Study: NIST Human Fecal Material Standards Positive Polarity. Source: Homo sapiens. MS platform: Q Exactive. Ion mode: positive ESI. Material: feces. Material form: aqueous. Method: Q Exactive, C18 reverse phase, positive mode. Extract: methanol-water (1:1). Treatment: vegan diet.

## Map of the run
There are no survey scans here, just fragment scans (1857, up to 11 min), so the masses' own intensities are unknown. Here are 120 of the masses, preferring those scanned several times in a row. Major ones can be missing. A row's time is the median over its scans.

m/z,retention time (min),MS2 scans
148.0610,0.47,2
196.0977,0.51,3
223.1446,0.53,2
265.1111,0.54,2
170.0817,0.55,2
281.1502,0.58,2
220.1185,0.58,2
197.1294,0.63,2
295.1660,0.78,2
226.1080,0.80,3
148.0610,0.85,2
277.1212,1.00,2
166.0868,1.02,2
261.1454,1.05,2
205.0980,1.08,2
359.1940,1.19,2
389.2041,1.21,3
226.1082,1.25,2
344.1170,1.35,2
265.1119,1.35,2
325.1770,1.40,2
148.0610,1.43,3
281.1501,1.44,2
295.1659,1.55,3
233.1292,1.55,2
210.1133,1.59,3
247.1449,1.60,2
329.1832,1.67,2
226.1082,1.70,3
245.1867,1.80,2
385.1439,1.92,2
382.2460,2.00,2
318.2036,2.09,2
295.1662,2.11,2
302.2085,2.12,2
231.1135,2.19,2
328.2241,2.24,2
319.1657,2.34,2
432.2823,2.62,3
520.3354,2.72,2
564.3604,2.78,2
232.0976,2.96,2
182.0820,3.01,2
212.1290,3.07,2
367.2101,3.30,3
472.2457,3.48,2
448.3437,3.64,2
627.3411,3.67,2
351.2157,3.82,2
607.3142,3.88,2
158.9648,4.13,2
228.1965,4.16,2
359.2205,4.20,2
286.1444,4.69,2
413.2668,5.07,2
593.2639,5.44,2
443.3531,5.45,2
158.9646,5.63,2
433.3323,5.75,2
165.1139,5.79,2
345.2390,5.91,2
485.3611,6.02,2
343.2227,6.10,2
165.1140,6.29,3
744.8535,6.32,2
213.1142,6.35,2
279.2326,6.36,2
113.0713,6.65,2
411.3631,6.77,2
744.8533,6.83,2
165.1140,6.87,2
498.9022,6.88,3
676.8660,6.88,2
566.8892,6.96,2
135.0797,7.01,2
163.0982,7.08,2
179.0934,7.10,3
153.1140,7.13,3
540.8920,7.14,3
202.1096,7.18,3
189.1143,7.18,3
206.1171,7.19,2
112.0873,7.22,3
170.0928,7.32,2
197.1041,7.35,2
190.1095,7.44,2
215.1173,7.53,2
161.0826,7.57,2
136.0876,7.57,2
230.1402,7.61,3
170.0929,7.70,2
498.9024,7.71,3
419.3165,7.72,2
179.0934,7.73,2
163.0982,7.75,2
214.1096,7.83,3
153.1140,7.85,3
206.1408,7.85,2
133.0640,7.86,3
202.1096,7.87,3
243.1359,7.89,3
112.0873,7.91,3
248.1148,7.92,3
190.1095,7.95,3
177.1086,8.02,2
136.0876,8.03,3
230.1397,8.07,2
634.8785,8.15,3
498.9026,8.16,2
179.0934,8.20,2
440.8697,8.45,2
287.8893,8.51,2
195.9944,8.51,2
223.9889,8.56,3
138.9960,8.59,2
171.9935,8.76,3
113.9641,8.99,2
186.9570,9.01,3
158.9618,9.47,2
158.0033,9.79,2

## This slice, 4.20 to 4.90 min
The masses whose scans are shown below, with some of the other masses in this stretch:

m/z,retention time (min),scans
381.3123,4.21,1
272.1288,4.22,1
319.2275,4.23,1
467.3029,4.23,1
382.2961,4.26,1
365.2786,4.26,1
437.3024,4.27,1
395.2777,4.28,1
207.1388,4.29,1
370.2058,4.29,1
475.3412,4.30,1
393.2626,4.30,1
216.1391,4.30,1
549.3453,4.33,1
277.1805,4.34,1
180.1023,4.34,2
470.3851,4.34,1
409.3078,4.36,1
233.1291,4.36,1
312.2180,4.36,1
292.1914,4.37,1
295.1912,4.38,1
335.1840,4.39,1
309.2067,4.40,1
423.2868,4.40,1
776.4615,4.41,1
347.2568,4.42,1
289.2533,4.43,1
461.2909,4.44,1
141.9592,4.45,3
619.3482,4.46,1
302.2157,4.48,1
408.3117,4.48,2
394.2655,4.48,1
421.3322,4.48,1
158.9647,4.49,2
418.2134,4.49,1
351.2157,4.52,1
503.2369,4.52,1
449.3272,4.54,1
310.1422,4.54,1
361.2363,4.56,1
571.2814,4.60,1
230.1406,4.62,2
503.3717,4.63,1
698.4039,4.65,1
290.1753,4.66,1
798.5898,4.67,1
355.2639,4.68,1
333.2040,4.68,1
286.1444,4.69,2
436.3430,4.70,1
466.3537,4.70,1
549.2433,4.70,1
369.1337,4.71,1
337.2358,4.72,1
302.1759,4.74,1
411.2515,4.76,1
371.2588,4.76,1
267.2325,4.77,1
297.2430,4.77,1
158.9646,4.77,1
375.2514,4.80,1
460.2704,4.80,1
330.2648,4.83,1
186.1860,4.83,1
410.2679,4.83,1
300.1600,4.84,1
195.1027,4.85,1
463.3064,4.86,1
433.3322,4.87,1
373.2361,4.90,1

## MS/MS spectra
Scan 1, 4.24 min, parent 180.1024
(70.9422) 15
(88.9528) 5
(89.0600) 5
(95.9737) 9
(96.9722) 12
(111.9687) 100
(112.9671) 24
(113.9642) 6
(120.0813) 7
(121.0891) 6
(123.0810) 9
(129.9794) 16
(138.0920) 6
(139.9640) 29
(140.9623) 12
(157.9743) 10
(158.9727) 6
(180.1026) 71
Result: Ion formula probably C10H14NO2+. A better scan would help confirm this. Some main peaks are unassigned, so the spectrum may be mixed.

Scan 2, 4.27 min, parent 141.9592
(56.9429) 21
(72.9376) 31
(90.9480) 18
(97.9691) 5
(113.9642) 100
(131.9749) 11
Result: Reads as inorganic or metal-containing ion.

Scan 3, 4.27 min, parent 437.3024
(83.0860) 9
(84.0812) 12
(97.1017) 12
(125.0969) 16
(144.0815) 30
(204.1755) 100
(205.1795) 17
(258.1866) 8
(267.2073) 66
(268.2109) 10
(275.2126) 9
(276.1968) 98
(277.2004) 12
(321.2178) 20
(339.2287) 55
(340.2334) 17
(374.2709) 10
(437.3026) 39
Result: Ion formula probably C24H41N2O5+.
Annotated peaks:
- 83.0860: C6H11+
- 84.0812: C5H10N+
- 97.1017: C7H13+
- 125.0969: C8H13O+
- 144.0815: C10H10N+
- 204.1755: C14H22N+
- 258.1866: C17H24NO+ (loss of C7H17NO4)
- 267.2073: C15H27N2O2+ (loss of C9H14O3)
- 275.2126: C17H27N2O+ (loss of C7H14O4)
- 276.1968: C17H26NO2+ (loss of C7H15NO3)
- 321.2178: C18H29N2O3+ (loss of C6H12O2)
- 339.2287: C18H31N2O4+ (loss of C6H10O)
- 374.2709: C23H36NO3+ (loss of CH5NO2)
- 437.3026: C24H41N2O5+ (precursor)

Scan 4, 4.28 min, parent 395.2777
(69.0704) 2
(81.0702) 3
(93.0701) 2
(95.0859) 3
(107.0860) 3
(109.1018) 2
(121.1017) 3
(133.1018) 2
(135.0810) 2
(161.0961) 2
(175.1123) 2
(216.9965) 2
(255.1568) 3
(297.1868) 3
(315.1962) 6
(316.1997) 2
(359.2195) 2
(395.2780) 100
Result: Ion formula probably C21H40NaO5+. A better scan would help confirm this.
Annotated peaks:
- 69.0704: C5H9+
- 81.0702: C6H9+
- 93.0701: C7H9+
- 95.0859: C7H11+
- 107.0860: C8H11+
- 109.1018: C8H13+
- 121.1017: C9H13+
- 133.1018: C10H13+
- 135.0810: C9H11O+
- 161.0961: C11H13O+
- 175.1123: C12H15O+
- 255.1568: C12H24NaO4+ (loss of C9H16O)
- 395.2780: C21H40NaO5+ (precursor)

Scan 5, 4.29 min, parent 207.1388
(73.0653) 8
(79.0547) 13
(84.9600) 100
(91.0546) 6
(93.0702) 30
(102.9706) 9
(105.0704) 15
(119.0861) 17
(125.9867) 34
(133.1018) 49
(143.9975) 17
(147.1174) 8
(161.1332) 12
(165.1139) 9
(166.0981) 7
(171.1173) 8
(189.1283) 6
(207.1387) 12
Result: Ion C13H19O2+, likely [M+H]+ of C13H18O2; structure open. Some main peaks are unassigned, so the spectrum may be mixed.

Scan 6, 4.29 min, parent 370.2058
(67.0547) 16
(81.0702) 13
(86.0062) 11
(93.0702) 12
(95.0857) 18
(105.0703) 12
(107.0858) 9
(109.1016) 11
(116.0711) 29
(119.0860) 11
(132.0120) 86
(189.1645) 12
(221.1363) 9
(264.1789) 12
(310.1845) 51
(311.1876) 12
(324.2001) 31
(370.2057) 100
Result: Ion C19H32NO4S+, likely [M+H]+ of C19H31NO4S; structure open.
Annotated peaks:
- 67.0547: C5H7+
- 81.0702: C6H9+
- 86.0062: C3H4NS+
- 93.0702: C7H9+
- 95.0857: C7H11+
- 105.0703: C8H9+
- 107.0858: C8H11+
- 109.1016: C8H13+
- 116.0711: C5H10NO2+
- 119.0860: C9H11+
- 132.0120: C4H6NO2S+
- 189.1645: C14H21+ (loss of C5H11NO4S)
- 264.1789: C16H26NS+ (loss of C3H6O4)
- 310.1845: C17H28NO2S+ (loss of C2H4O2)
- 324.2001: C18H30NO2S+ (loss of CH2O2)
- 370.2057: C19H32NO4S+ (precursor)

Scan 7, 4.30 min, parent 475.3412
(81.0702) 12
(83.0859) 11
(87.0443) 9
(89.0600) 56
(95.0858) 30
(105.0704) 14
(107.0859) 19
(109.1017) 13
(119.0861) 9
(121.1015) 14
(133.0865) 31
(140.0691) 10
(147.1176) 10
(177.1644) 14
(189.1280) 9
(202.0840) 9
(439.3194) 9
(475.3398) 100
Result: Ion C27H48NaO5+, likely [M+Na]+ of C27H48O5; structure open. A better scan would help confirm this.
Annotated peaks:
- 81.0702: C6H9+
- 83.0859: C6H11+
- 87.0443: C4H7O2+
- 95.0858: C7H11+
- 105.0704: C8H9+
- 107.0859: C8H11+
- 109.1017: C8H13+
- 119.0861: C9H11+
- 121.1015: C9H13+
- 147.1176: C11H15+
- 177.1644: C13H21+
- 189.1280: C13H17O+
- 475.3398: C27H48NaO5+ (precursor)

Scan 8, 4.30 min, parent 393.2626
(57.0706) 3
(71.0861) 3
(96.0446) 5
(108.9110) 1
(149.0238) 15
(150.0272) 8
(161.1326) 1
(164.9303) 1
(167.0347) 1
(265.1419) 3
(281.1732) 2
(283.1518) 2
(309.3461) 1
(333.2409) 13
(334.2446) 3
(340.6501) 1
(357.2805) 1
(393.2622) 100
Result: Ion formula probably C21H38NaO5+.

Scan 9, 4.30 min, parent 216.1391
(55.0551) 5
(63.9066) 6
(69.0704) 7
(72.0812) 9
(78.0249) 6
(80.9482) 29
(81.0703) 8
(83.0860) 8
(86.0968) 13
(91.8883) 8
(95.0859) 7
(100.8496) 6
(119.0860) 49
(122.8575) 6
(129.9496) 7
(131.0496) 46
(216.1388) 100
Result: Ion C14H18NO+, likely [M+H]+ of C14H17NO; structure open.
Possible structures (probability):
- N-Cinnamoylpiperidine, O=C(C=Cc1ccccc1)N1CCCCC1 as [M+H]+, p=0.39
- N-(5-hydroxypentyl)-3-phenylprop-2-enamide, O=C(C=Cc1ccccc1)NCCCCCO as [M+H-H2O]+, p=0.10
- other, p=0.51
Annotated peaks:
- 55.0551: C4H7+ (loss of C10H11NO)
- 69.0704: C5H9+ (loss of C9H9NO)
- 72.0812: C4H10N+ (loss of C10H8O)
- 81.0703: C6H9+ (loss of C8H9NO)
- 83.0860: C6H11+ (loss of C8H7NO)
- 86.0968: C5H12N+ (loss of C9H6O)
- 95.0859: C7H11+ (loss of C7H7NO)
- 119.0860: C9H11+ (loss of C5H7NO)
- 131.0496: C9H7O+ (loss of C5H11N)
- 216.1388: C14H18NO+ (precursor)

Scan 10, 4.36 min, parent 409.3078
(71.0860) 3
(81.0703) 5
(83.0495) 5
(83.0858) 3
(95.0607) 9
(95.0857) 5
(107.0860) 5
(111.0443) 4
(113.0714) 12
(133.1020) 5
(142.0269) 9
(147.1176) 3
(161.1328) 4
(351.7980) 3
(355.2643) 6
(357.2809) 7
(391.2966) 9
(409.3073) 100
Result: Formula only (level 4): C23H40N2O4, [M+H]+.
Annotated peaks:
- 71.0860: C5H11+
- 81.0703: C6H9+
- 83.0495: C5H7O+
- 83.0858: C6H11+
- 95.0607: C5H7N2+
- 95.0857: C7H11+
- 107.0860: C8H11+
- 111.0443: C6H7O2+
- 113.0714: C5H9N2O+
- 133.1020: C10H13+
- 142.0269: C6H6O4+•
- 147.1176: C11H15+
- 161.1328: C12H17+
- 391.2966: C23H39N2O3+ (loss of H2O)
- 409.3073: C23H41N2O4+ (precursor)

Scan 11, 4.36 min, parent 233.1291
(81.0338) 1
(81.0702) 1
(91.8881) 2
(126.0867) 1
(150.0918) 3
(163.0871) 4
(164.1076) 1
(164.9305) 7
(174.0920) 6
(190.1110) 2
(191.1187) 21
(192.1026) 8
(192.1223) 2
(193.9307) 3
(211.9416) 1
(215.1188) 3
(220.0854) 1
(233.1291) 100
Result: The ion is C13H17N2O2+.
Annotated peaks:
- 81.0338: C5H5O+ (loss of C8H12N2O)
- 81.0702: C6H9+ (loss of C7H8N2O2)
- 150.0918: C9H12NO+ (loss of C4H5NO)
- 163.0871: C9H11N2O+ (loss of C4H6O)
- 164.1076: C10H14NO+ (loss of C3H3NO)
- 174.0920: C11H12NO+ (loss of C2H5NO)
- 190.1110: C11H14N2O+•
- 191.1187: C11H15N2O+ (loss of C2H2O)
- 192.1026: C11H14NO2+ (loss of C2H3N)
- 215.1188: C13H15N2O+ (loss of H2O)
- 233.1291: C13H17N2O2+ (precursor)

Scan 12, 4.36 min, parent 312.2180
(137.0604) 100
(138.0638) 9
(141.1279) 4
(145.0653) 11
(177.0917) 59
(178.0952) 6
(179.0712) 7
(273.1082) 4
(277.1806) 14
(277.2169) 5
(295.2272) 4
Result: Tentative: 6-Gingerol (C17H26O4, [M+NH4]+), C(Cc1ccc(O)c(OC)c1)C(=O)CC(O)CCCCC, or a close isomer.
Annotated peaks:
- 137.0604: C8H9O2+ (loss of C9H21NO2)
- 145.0653: C10H9O+

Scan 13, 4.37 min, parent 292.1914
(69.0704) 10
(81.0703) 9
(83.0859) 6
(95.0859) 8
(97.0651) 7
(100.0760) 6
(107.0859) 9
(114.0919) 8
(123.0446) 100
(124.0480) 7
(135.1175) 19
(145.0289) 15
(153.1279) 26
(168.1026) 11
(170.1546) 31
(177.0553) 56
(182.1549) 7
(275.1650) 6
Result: The ion is C17H26NO3+.
Annotated peaks:
- 69.0704: C5H9+
- 81.0703: C6H9+
- 83.0859: C6H11+
- 95.0859: C7H11+ (loss of C10H15NO3)
- 97.0651: C6H9O+ (loss of C11H17NO2)
- 100.0760: C5H10NO+ (loss of C12H16O2)
- 107.0859: C8H11+ (loss of C9H15NO3)
- 114.0919: C6H12NO+ (loss of C11H14O2)
- 123.0446: C7H7O2+ (loss of C10H19NO)
- 135.1175: C10H15+ (loss of C7H11NO3)
- 145.0289: C9H5O2+
- 153.1279: C10H17O+ (loss of C7H9NO2)
- 168.1026: C9H14NO2+ (loss of C8H12O)
- 170.1546: C10H20NO+ (loss of C7H6O2)
- 177.0553: C10H9O3+ (loss of C7H17N)
- 182.1549: C11H20NO+ (loss of C6H6O2)
- 275.1650: C17H23O3+ (loss of NH3)

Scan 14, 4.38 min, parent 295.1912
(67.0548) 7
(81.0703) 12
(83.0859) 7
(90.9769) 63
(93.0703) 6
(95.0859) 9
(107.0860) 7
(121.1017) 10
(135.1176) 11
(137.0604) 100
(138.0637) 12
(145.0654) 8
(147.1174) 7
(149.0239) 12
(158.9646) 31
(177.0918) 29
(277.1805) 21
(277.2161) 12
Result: Comes out with scan 12, and the two masses fit one molecule, C17H26O4, as [M+NH4]+ there and [M+H]+ here. [M+H]+ of C17H26O4; a weak lead is 6-Gingerol, CCCCCC(O)CC(=O)CCc1ccc(O)c(OC)c1 or something close to it.
Possible structures for C17H26O4 [M+H]+ (probability):
- 6-Gingerol, CCCCCC(O)CC(=O)CCc1ccc(O)c(OC)c1, p=0.36
- Nordihydrocapsiate, COc1cc(COC(=O)CCCCCC(C)C)ccc1O, p=0.04
- other, p=0.60
Annotated peaks:
- 67.0548: C5H7+
- 81.0703: C6H9+
- 83.0859: C6H11+
- 93.0703: C7H9+
- 95.0859: C7H11+
- 107.0860: C8H11+ (loss of C9H16O4)
- 121.1017: C9H13+ (loss of C8H14O4)
- 135.1176: C10H15+ (loss of C7H12O4)
- 137.0604: C8H9O2+ (loss of C9H18O2)
- 145.0654: C10H9O+
- 147.1174: C11H15+ (loss of C6H12O4)
- 149.0239: C8H5O3+
- 177.0918: C11H13O2+ (loss of C6H14O2)
- 277.1805: C17H25O3+ (loss of H2O)

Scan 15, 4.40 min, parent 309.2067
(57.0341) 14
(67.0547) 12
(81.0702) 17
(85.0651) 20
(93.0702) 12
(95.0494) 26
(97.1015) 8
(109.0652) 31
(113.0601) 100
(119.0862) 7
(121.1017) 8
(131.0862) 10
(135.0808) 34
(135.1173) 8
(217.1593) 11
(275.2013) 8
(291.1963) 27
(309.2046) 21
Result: The ion is C18H29O4+.
Annotated peaks:
- 57.0341: C3H5O+
- 67.0547: C5H7+
- 81.0702: C6H9+
- 85.0651: C5H9O+
- 93.0702: C7H9+
- 95.0494: C6H7O+
- 97.1015: C7H13+
- 109.0652: C7H9O+
- 113.0601: C6H9O2+ (loss of C12H20O2)
- 119.0862: C9H11+ (loss of C9H18O4)
- 121.1017: C9H13+ (loss of C9H16O4)
- 131.0862: C10H11+ (loss of C8H18O4)
- 135.0808: C9H11O+ (loss of C9H18O3)
- 135.1173: C10H15+ (loss of C8H14O4)
- 217.1593: C15H21O+ (loss of C3H8O3)
- 291.1963: C18H27O3+ (loss of H2O)
- 309.2046: C18H29O4+ (precursor)

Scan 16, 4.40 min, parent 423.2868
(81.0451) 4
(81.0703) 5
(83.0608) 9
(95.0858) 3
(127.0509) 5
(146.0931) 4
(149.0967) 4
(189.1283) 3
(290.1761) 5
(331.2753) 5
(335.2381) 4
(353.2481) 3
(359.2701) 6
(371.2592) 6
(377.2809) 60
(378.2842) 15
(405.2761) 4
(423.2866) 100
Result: Ion C23H39N2O5+, likely [M+H]+ of C23H38N2O5; structure open.
Annotated peaks:
- 81.0451: C4H5N2+
- 81.0703: C6H9+
- 83.0608: C4H7N2+
- 95.0858: C7H11+
- 127.0509: C5H7N2O2+
- 149.0967: C10H13O+
- 189.1283: C13H17O+
- 290.1761: C17H24NO3+ (loss of C6H15NO2)
- 331.2753: C21H35N2O+ (loss of C2H4O4)
- 359.2701: C22H35N2O2+ (loss of CH2O2 + H2O)
- 377.2809: C22H37N2O3+ (loss of CH2O2)
- 405.2761: C23H37N2O4+ (loss of H2O)
- 423.2866: C23H39N2O5+ (precursor)

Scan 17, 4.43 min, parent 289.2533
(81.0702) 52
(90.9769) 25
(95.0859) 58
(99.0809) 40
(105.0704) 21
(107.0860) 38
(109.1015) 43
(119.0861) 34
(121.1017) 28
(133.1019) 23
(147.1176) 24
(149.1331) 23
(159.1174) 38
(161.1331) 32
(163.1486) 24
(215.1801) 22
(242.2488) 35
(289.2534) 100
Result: The ion is C20H33O+.
Annotated peaks:
- 81.0702: C6H9+
- 95.0859: C7H11+ (loss of C13H22O)
- 99.0809: C6H11O+ (loss of C14H22)
- 105.0704: C8H9+ (loss of C12H24O)
- 107.0860: C8H11+ (loss of C12H22O)
- 109.1015: C8H13+ (loss of C12H20O)
- 119.0861: C9H11+ (loss of C11H22O)
- 121.1017: C9H13+ (loss of C11H20O)
- 133.1019: C10H13+ (loss of C10H20O)
- 147.1176: C11H15+ (loss of C9H18O)
- 149.1331: C11H17+ (loss of C9H16O)
- 159.1174: C12H15+ (loss of C8H18O)
- 161.1331: C12H17+ (loss of C8H16O)
- 163.1486: C12H19+ (loss of C8H14O)
- 215.1801: C16H23+ (loss of C4H10O)
- 289.2534: C20H33O+ (precursor)

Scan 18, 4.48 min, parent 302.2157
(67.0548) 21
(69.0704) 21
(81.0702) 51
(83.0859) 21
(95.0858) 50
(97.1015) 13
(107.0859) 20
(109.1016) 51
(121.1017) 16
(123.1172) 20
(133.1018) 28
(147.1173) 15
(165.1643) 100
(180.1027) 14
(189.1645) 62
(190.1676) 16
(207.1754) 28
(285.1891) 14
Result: Ion formula probably C16H32NO2S+.
Annotated peaks:
- 67.0548: C5H7+
- 69.0704: C5H9+
- 81.0702: C6H9+
- 83.0859: C6H11+
- 95.0858: C7H11+
- 97.1015: C7H13+
- 107.0859: C8H11+
- 109.1016: C8H13+ (loss of C8H19NO2S)
- 121.1017: C9H13+
- 123.1172: C9H15+ (loss of C7H17NO2S)
- 133.1018: C10H13+
- 147.1173: C11H15+
- 165.1643: C12H21+ (loss of C4H11NO2S)
- 189.1645: C14H21+
- 207.1754: C14H23O+
- 285.1891: C16H29O2S+ (loss of NH3)

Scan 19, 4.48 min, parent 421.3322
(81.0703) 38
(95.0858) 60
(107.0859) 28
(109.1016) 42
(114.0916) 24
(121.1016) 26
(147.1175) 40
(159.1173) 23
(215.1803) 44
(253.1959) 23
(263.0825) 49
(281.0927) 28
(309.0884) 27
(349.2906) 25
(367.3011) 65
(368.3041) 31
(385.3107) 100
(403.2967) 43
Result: The ion is C26H45O4+. Likely class: Steroids and steroid derivatives.
Annotated peaks:
- 81.0703: C6H9+
- 95.0858: C7H11+
- 107.0859: C8H11+
- 109.1016: C8H13+
- 121.1016: C9H13+
- 147.1175: C11H15+
- 159.1173: C12H15+
- 215.1803: C16H23+
- 349.2906: C26H37+
- 367.3011: C26H39O+ (loss of 3 H2O)
- 385.3107: C26H41O2+ (loss of 2 H2O)

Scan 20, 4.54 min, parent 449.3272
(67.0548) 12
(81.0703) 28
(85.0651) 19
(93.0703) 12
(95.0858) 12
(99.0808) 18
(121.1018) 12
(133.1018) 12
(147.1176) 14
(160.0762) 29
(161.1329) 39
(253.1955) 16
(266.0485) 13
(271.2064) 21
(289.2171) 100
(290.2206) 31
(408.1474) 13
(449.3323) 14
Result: Ion C27H45O5+, likely [M+H]+ of C27H44O5; structure open.
Annotated peaks:
- 67.0548: C5H7+
- 81.0703: C6H9+
- 85.0651: C5H9O+
- 93.0703: C7H9+
- 95.0858: C7H11+
- 99.0808: C6H11O+
- 121.1018: C9H13+
- 133.1018: C10H13+
- 147.1176: C11H15+
- 161.1329: C12H17+
- 271.2064: C19H27O+ (loss of C8H18O4)
- 289.2171: C19H29O2+ (loss of C8H16O3)
- 449.3323: C27H45O5+ (precursor)

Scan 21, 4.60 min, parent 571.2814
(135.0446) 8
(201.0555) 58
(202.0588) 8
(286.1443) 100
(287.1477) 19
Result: The ion is C34H39N2O6+. Likely class: Benzodioxoles.
Annotated peaks:
- 135.0446: C8H7O2+
- 201.0555: C12H9O3+
- 286.1443: C17H20NO3+

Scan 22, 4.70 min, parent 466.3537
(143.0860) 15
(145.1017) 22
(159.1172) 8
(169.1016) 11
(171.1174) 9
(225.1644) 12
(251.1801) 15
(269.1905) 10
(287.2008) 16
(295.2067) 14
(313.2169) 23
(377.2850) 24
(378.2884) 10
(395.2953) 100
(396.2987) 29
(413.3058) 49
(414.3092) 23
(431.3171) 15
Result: Ion C27H48NO5+, likely [M+NH4]+ of C27H44O5; structure open.
Possible structures for C27H44O5 [M+NH4]+ (probability):
- 3alpha,12alpha-Dihydroxy-7-oxo-5beta-cholestan-26-oic acid, CC(CCCC(C)C1CCC2C3C(=O)CC4CC(O)CCC4(C)C3CC(O)C12C)C(=O)O, p=0.15
- CC1(C)CCC(C(C)(O)C2CCC3(O)C4=CCC5CC(O)C(O)CC5(C)C4CCC23C)O1, p=0.04
- other, p=0.81
Annotated peaks:
- 143.0860: C11H11+
- 145.1017: C11H13+
- 159.1172: C12H15+
- 169.1016: C13H13+
- 171.1174: C13H15+
- 225.1644: C17H21+
- 251.1801: C19H23+
- 377.2850: C27H37O+
- 395.2953: C27H39O2+
- 413.3058: C27H41O3+ (loss of 2 H2O + NH3)
- 431.3171: C27H43O4+ (loss of H2O + NH3)

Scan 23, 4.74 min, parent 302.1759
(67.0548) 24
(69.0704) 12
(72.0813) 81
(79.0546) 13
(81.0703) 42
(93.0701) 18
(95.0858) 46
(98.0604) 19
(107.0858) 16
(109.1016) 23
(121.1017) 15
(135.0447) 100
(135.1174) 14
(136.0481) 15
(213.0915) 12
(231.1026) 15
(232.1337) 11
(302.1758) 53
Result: The ion is C18H24NO3+. Likely class: Benzodioxoles.
Annotated peaks:
- 67.0548: C5H7+
- 69.0704: C5H9+
- 72.0813: C4H10N+
- 79.0546: C6H7+
- 81.0703: C6H9+
- 93.0701: C7H9+
- 95.0858: C7H11+
- 98.0604: C5H8NO+
- 107.0858: C8H11+ (loss of C10H13NO3)
- 109.1016: C8H13+ (loss of C10H11NO3)
- 121.1017: C9H13+ (loss of C9H11NO3)
- 135.0447: C8H7O2+ (loss of C10H17NO)
- 135.1174: C10H15+ (loss of C8H9NO3)
- 213.0915: C14H13O2+ (loss of C4H11NO)
- 231.1026: C14H15O3+ (loss of C4H9N)
- 232.1337: C14H18NO2+ (loss of C4H6O)
- 302.1758: C18H24NO3+ (precursor)

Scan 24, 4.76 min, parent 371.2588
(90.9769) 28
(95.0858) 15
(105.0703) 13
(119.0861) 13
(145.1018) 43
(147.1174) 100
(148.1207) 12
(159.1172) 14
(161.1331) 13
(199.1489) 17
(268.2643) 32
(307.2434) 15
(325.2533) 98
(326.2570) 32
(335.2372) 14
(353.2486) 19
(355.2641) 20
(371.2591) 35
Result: The ion is C24H35O3+.
Annotated peaks:
- 95.0858: C7H11+
- 105.0703: C8H9+
- 119.0861: C9H11+
- 145.1018: C11H13+
- 147.1174: C11H15+
- 159.1172: C12H15+
- 161.1331: C12H17+
- 199.1489: C15H19+ (loss of C9H16O3)
- 307.2434: C23H31+ (loss of CH2O2 + H2O)
- 325.2533: C23H33O+ (loss of CH2O2)
- 335.2372: C24H31O+ (loss of 2 H2O)
- 353.2486: C24H33O2+ (loss of H2O)
- 371.2591: C24H35O3+ (precursor)

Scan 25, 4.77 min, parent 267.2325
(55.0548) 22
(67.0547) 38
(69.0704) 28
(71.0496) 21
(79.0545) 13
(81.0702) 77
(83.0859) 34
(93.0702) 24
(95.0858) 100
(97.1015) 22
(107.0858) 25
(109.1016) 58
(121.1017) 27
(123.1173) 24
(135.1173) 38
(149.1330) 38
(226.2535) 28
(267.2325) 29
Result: The ion is C17H31O2+.
Annotated peaks:
- 55.0548: C4H7+
- 67.0547: C5H7+
- 69.0704: C5H9+ (loss of C12H22O2)
- 71.0496: C4H7O+ (loss of C13H24O)
- 79.0545: C6H7+ (loss of C11H24O2)
- 81.0702: C6H9+ (loss of C11H22O2)
- 83.0859: C6H11+ (loss of C11H20O2)
- 93.0702: C7H9+ (loss of C10H22O2)
- 95.0858: C7H11+ (loss of C10H20O2)
- 97.1015: C7H13+ (loss of C10H18O2)
- 107.0858: C8H11+ (loss of C9H20O2)
- 109.1016: C8H13+ (loss of C9H18O2)
- 121.1017: C9H13+ (loss of C8H18O2)
- 123.1173: C9H15+ (loss of C8H16O2)
- 135.1173: C10H15+ (loss of C7H16O2)
- 149.1330: C11H17+ (loss of C6H14O2)
- 267.2325: C17H31O2+ (precursor)

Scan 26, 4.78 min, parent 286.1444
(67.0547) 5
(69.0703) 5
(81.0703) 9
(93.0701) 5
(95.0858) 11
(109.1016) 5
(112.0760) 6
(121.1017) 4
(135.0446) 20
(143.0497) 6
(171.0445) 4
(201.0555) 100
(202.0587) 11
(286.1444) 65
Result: Tentative: Piperine (C17H19NO3, [M+H]+), O=C(C=CC=Cc1ccc2c(c1)OCO2)N1CCCCC1, or a close isomer. (Alkaloids and derivatives).
Annotated peaks:
- 69.0703: C5H9+
- 112.0760: C6H10NO+ (loss of C11H10O2)
- 135.0446: C8H7O2+ (loss of C9H13NO)
- 143.0497: C10H7O+ (loss of C7H13NO2)
- 171.0445: C11H7O2+ (loss of C6H13NO)
- 201.0555: C12H9O3+ (loss of C5H11N)
- 286.1444: C17H20NO3+ (precursor)

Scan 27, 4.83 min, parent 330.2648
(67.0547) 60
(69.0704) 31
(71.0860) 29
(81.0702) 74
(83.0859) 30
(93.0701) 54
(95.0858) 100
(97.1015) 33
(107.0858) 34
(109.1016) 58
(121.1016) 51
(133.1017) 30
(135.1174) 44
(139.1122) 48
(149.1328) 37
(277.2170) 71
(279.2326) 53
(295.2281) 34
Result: The ion is C18H36NO4+.
Annotated peaks:
- 67.0547: C5H7+
- 69.0704: C5H9+
- 71.0860: C5H11+
- 81.0702: C6H9+
- 83.0859: C6H11+
- 93.0701: C7H9+
- 95.0858: C7H11+
- 97.1015: C7H13+
- 107.0858: C8H11+
- 109.1016: C8H13+
- 121.1016: C9H13+
- 133.1017: C10H13+
- 135.1174: C10H15+
- 139.1122: C9H15O+ (loss of C9H21NO3)
- 149.1328: C11H17+
- 277.2170: C18H29O2+ (loss of 2 H2O + NH3)
- 295.2281: C18H31O3+ (loss of H2O + NH3)

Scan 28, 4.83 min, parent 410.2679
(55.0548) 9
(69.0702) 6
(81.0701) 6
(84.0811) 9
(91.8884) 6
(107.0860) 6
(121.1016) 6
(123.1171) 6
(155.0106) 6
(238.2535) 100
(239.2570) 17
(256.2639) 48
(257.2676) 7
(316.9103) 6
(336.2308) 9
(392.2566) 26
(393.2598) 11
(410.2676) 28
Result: Lipid LPE O-14:1 (C19H40NO6P, [M+H]+); chains and positions are not fixed.
Annotated peaks:
- 55.0548: C4H7+
- 69.0702: C5H9+
- 81.0701: C6H9+
- 84.0811: C5H10N+
- 107.0860: C8H11+
- 121.1016: C9H13+
- 123.1171: C9H15+
- 155.0106: C3H8O5P+
- 238.2535: C16H32N+ (loss of C3H9O6P)
- 256.2639: C16H34NO+ (loss of C3H7O5P)
- 336.2308: C16H35NO4P+ (loss of C3H6O2)
- 392.2566: C19H39NO5P+ (loss of H2O)
- 410.2676: C19H41NO6P+ (precursor)

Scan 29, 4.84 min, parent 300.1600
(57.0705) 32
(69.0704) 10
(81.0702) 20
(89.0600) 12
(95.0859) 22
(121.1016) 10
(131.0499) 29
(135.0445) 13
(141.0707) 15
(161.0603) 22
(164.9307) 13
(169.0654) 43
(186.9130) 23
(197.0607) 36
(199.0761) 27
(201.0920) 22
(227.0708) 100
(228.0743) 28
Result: The ion is C18H22NO3+. Likely class: Benzodioxoles.
Annotated peaks:
- 57.0705: C4H9+
- 69.0704: C5H9+
- 81.0702: C6H9+
- 95.0859: C7H11+
- 121.1016: C9H13+ (loss of C9H9NO3)
- 131.0499: C9H7O+ (loss of C9H15NO2)
- 135.0445: C8H7O2+ (loss of C10H15NO)
- 141.0707: C11H9+ (loss of C7H13NO3)
- 161.0603: C10H9O2+ (loss of C8H13NO)
- 169.0654: C12H9O+ (loss of C6H13NO2)
- 197.0607: C13H9O2+ (loss of C5H13NO)
- 199.0761: C13H11O2+ (loss of C5H11NO)
- 201.0920: C13H13O2+ (loss of C5H9NO)
- 227.0708: C14H11O3+ (loss of C4H11N)

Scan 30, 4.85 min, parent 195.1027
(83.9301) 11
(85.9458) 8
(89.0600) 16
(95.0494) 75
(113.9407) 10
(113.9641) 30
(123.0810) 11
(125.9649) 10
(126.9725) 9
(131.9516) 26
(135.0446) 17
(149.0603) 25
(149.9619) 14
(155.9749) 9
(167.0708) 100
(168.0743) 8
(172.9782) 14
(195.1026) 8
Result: Ion C11H15O3+, likely [M+H]+ of C11H14O3; structure open.
Possible structures for C11H14O3 [M+H]+ (probability):
- Ethyl 4-ethoxybenzoate, CCOC(=O)c1ccc(OCC)cc1, p=0.41
- other, p=0.59
Annotated peaks:
- 95.0494: C6H7O+ (loss of C5H8O2)
- 123.0810: C8H11O+ (loss of C3H4O2)
- 135.0446: C8H7O2+ (loss of C3H8O)
- 149.0603: C9H9O2+ (loss of C2H6O)
- 167.0708: C9H11O3+ (loss of C2H4)
- 195.1026: C11H15O3+ (precursor)

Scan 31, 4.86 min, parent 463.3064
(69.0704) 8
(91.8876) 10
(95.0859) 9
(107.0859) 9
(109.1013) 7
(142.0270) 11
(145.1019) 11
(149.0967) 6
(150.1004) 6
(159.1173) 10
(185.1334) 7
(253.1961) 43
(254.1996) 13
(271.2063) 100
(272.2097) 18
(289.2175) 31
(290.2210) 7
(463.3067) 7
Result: Ion C27H43O6+, likely [M+H]+ of C27H42O6; structure open. Likely class: Steroids and steroid derivatives.
Annotated peaks:
- 69.0704: C5H9+
- 95.0859: C7H11+
- 107.0859: C8H11+
- 109.1013: C8H13+
- 142.0270: C6H6O4+•
- 145.1019: C11H13+
- 149.0967: C10H13O+
- 159.1173: C12H15+
- 185.1334: C14H17+
- 253.1961: C19H25+
- 271.2063: C19H27O+ (loss of C8H16O5)
- 289.2175: C19H29O2+ (loss of C8H14O4)
- 463.3067: C27H43O6+ (precursor)

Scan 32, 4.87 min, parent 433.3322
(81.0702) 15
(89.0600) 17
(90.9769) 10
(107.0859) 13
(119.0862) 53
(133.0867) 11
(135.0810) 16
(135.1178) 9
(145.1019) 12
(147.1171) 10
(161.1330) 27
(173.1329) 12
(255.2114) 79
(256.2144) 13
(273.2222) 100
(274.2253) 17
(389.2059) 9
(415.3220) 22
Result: Ion C27H45O4+, likely [M+H]+ of C27H44O4; structure open.
Possible structures for C27H44O4 [M+H]+ (probability):
- Barbourgenin, CC1C2C(CC3C4CCC5CC(O)CCC5(C)C4CCC32C)OC12CCC(CO)CO2, p=0.06
- CC1COC(C2(O)OC3CC4C5CCC6CC(O)CCC6(C)C5CCC4(C)C3C2C)C1, p=0.05
- other, p=0.89
Annotated peaks:
- 81.0702: C6H9+
- 107.0859: C8H11+
- 119.0862: C9H11+
- 135.0810: C9H11O+
- 135.1178: C10H15+
- 145.1019: C11H13+
- 147.1171: C11H15+
- 161.1330: C12H17+
- 173.1329: C13H17+
- 255.2114: C19H27+ (loss of C8H18O4)
- 273.2222: C19H29O+ (loss of C8H16O3)
- 415.3220: C27H43O3+ (loss of H2O)

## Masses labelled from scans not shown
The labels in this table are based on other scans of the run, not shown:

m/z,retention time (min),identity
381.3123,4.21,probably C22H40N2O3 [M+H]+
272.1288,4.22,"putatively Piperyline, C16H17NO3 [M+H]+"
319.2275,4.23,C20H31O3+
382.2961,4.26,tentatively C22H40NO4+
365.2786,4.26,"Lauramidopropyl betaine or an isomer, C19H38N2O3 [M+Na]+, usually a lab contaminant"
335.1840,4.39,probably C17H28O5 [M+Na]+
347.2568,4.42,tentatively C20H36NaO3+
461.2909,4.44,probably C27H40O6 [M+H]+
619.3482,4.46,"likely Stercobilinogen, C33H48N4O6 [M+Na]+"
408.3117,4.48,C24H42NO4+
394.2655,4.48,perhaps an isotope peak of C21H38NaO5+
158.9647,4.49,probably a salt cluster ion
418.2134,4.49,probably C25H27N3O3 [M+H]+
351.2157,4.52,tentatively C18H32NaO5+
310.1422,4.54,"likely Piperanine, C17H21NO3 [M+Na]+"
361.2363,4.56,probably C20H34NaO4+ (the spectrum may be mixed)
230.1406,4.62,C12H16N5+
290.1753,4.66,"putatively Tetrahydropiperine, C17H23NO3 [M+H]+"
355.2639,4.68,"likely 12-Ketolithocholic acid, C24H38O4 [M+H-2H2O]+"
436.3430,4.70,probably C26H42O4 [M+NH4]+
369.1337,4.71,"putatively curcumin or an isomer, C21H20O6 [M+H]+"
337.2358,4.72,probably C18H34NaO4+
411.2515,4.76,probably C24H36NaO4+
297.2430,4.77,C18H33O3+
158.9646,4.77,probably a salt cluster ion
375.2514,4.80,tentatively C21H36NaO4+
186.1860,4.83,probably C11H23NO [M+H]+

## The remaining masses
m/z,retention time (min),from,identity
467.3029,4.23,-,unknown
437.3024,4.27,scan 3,tentatively C24H41N2O5+
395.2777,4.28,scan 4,tentatively C21H40NaO5+
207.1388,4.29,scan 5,probably C13H18O2 [M+H]+ (the spectrum may be mixed)
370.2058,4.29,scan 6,probably C19H31NO4S [M+H]+
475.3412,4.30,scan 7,probably C27H48O5 [M+Na]+
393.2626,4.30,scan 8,tentatively C21H38NaO5+
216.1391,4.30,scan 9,probably C14H17NO [M+H]+
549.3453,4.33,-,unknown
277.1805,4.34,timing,probably [M+H-H2O]+ of the molecule that gives 295.1912 (tentatively 6-Gingerol or an isomer)
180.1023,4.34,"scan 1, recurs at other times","tentatively C10H14NO2+ (the spectrum may be mixed) (perhaps background, or a peak's tail)"
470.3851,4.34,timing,probably [M+NH4]+ of the molecule that gives 475.3412 (C27H48O5)
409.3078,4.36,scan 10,probably C23H40N2O4 [M+H]+
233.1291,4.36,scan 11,C13H17N2O2+
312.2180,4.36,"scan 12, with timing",probably [M+NH4]+ of the molecule that gives 295.1912 (tentatively 6-Gingerol or an isomer)
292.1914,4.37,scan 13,C17H26NO3+
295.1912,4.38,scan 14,"tentatively 6-Gingerol or an isomer, C17H26O4 [M+H]+"
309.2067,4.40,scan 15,C18H29O4+
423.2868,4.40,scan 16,probably C23H38N2O5 [M+H]+
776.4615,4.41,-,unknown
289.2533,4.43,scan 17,C20H33O+
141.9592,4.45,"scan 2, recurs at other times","probably an inorganic or metal-containing ion (perhaps background, or a peak's tail)"
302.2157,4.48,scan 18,tentatively C16H32NO2S+
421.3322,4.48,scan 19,C26H45O4+
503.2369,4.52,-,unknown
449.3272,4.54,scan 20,probably C27H44O5 [M+H]+
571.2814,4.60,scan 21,C34H39N2O6+
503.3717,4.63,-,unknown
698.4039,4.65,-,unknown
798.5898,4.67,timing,probably [2M+NH4]+ of the molecule that gives 355.2639 (likely 12-Ketolithocholic acid)
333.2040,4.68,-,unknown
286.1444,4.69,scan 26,"tentatively Piperine or an isomer, C17H19NO3 [M+H]+"
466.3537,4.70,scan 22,probably C27H44O5 [M+NH4]+
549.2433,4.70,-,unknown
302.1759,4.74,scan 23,C18H24NO3+
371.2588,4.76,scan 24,C24H35O3+
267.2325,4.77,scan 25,C17H31O2+
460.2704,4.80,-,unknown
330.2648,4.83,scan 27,C18H36NO4+
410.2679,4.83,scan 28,"LPE O-14:1, C19H40NO6P [M+H]+"
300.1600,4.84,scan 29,C18H22NO3+
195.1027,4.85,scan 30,probably C11H14O3 [M+H]+
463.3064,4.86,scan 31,probably C27H42O6 [M+H]+
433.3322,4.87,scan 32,probably C27H44O4 [M+H]+
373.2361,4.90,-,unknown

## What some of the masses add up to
- At 4.30 min, 2 masses probably come from one molecule, C27H48O5: 475.3412 [M+Na]+ and 470.3851 [M+NH4]+.
- At 4.38 min, 3 masses probably come from one molecule, tentatively 6-Gingerol or an isomer (C17H26O4): 295.1912 [M+H]+, 312.2180 [M+NH4]+ and 277.1805 [M+H-H2O]+.
- At 4.68 min, 2 masses probably come from one molecule, likely 12-Ketolithocholic acid (C24H38O4): 355.2639 [M+H-2H2O]+ and 798.5898 [2M+NH4]+.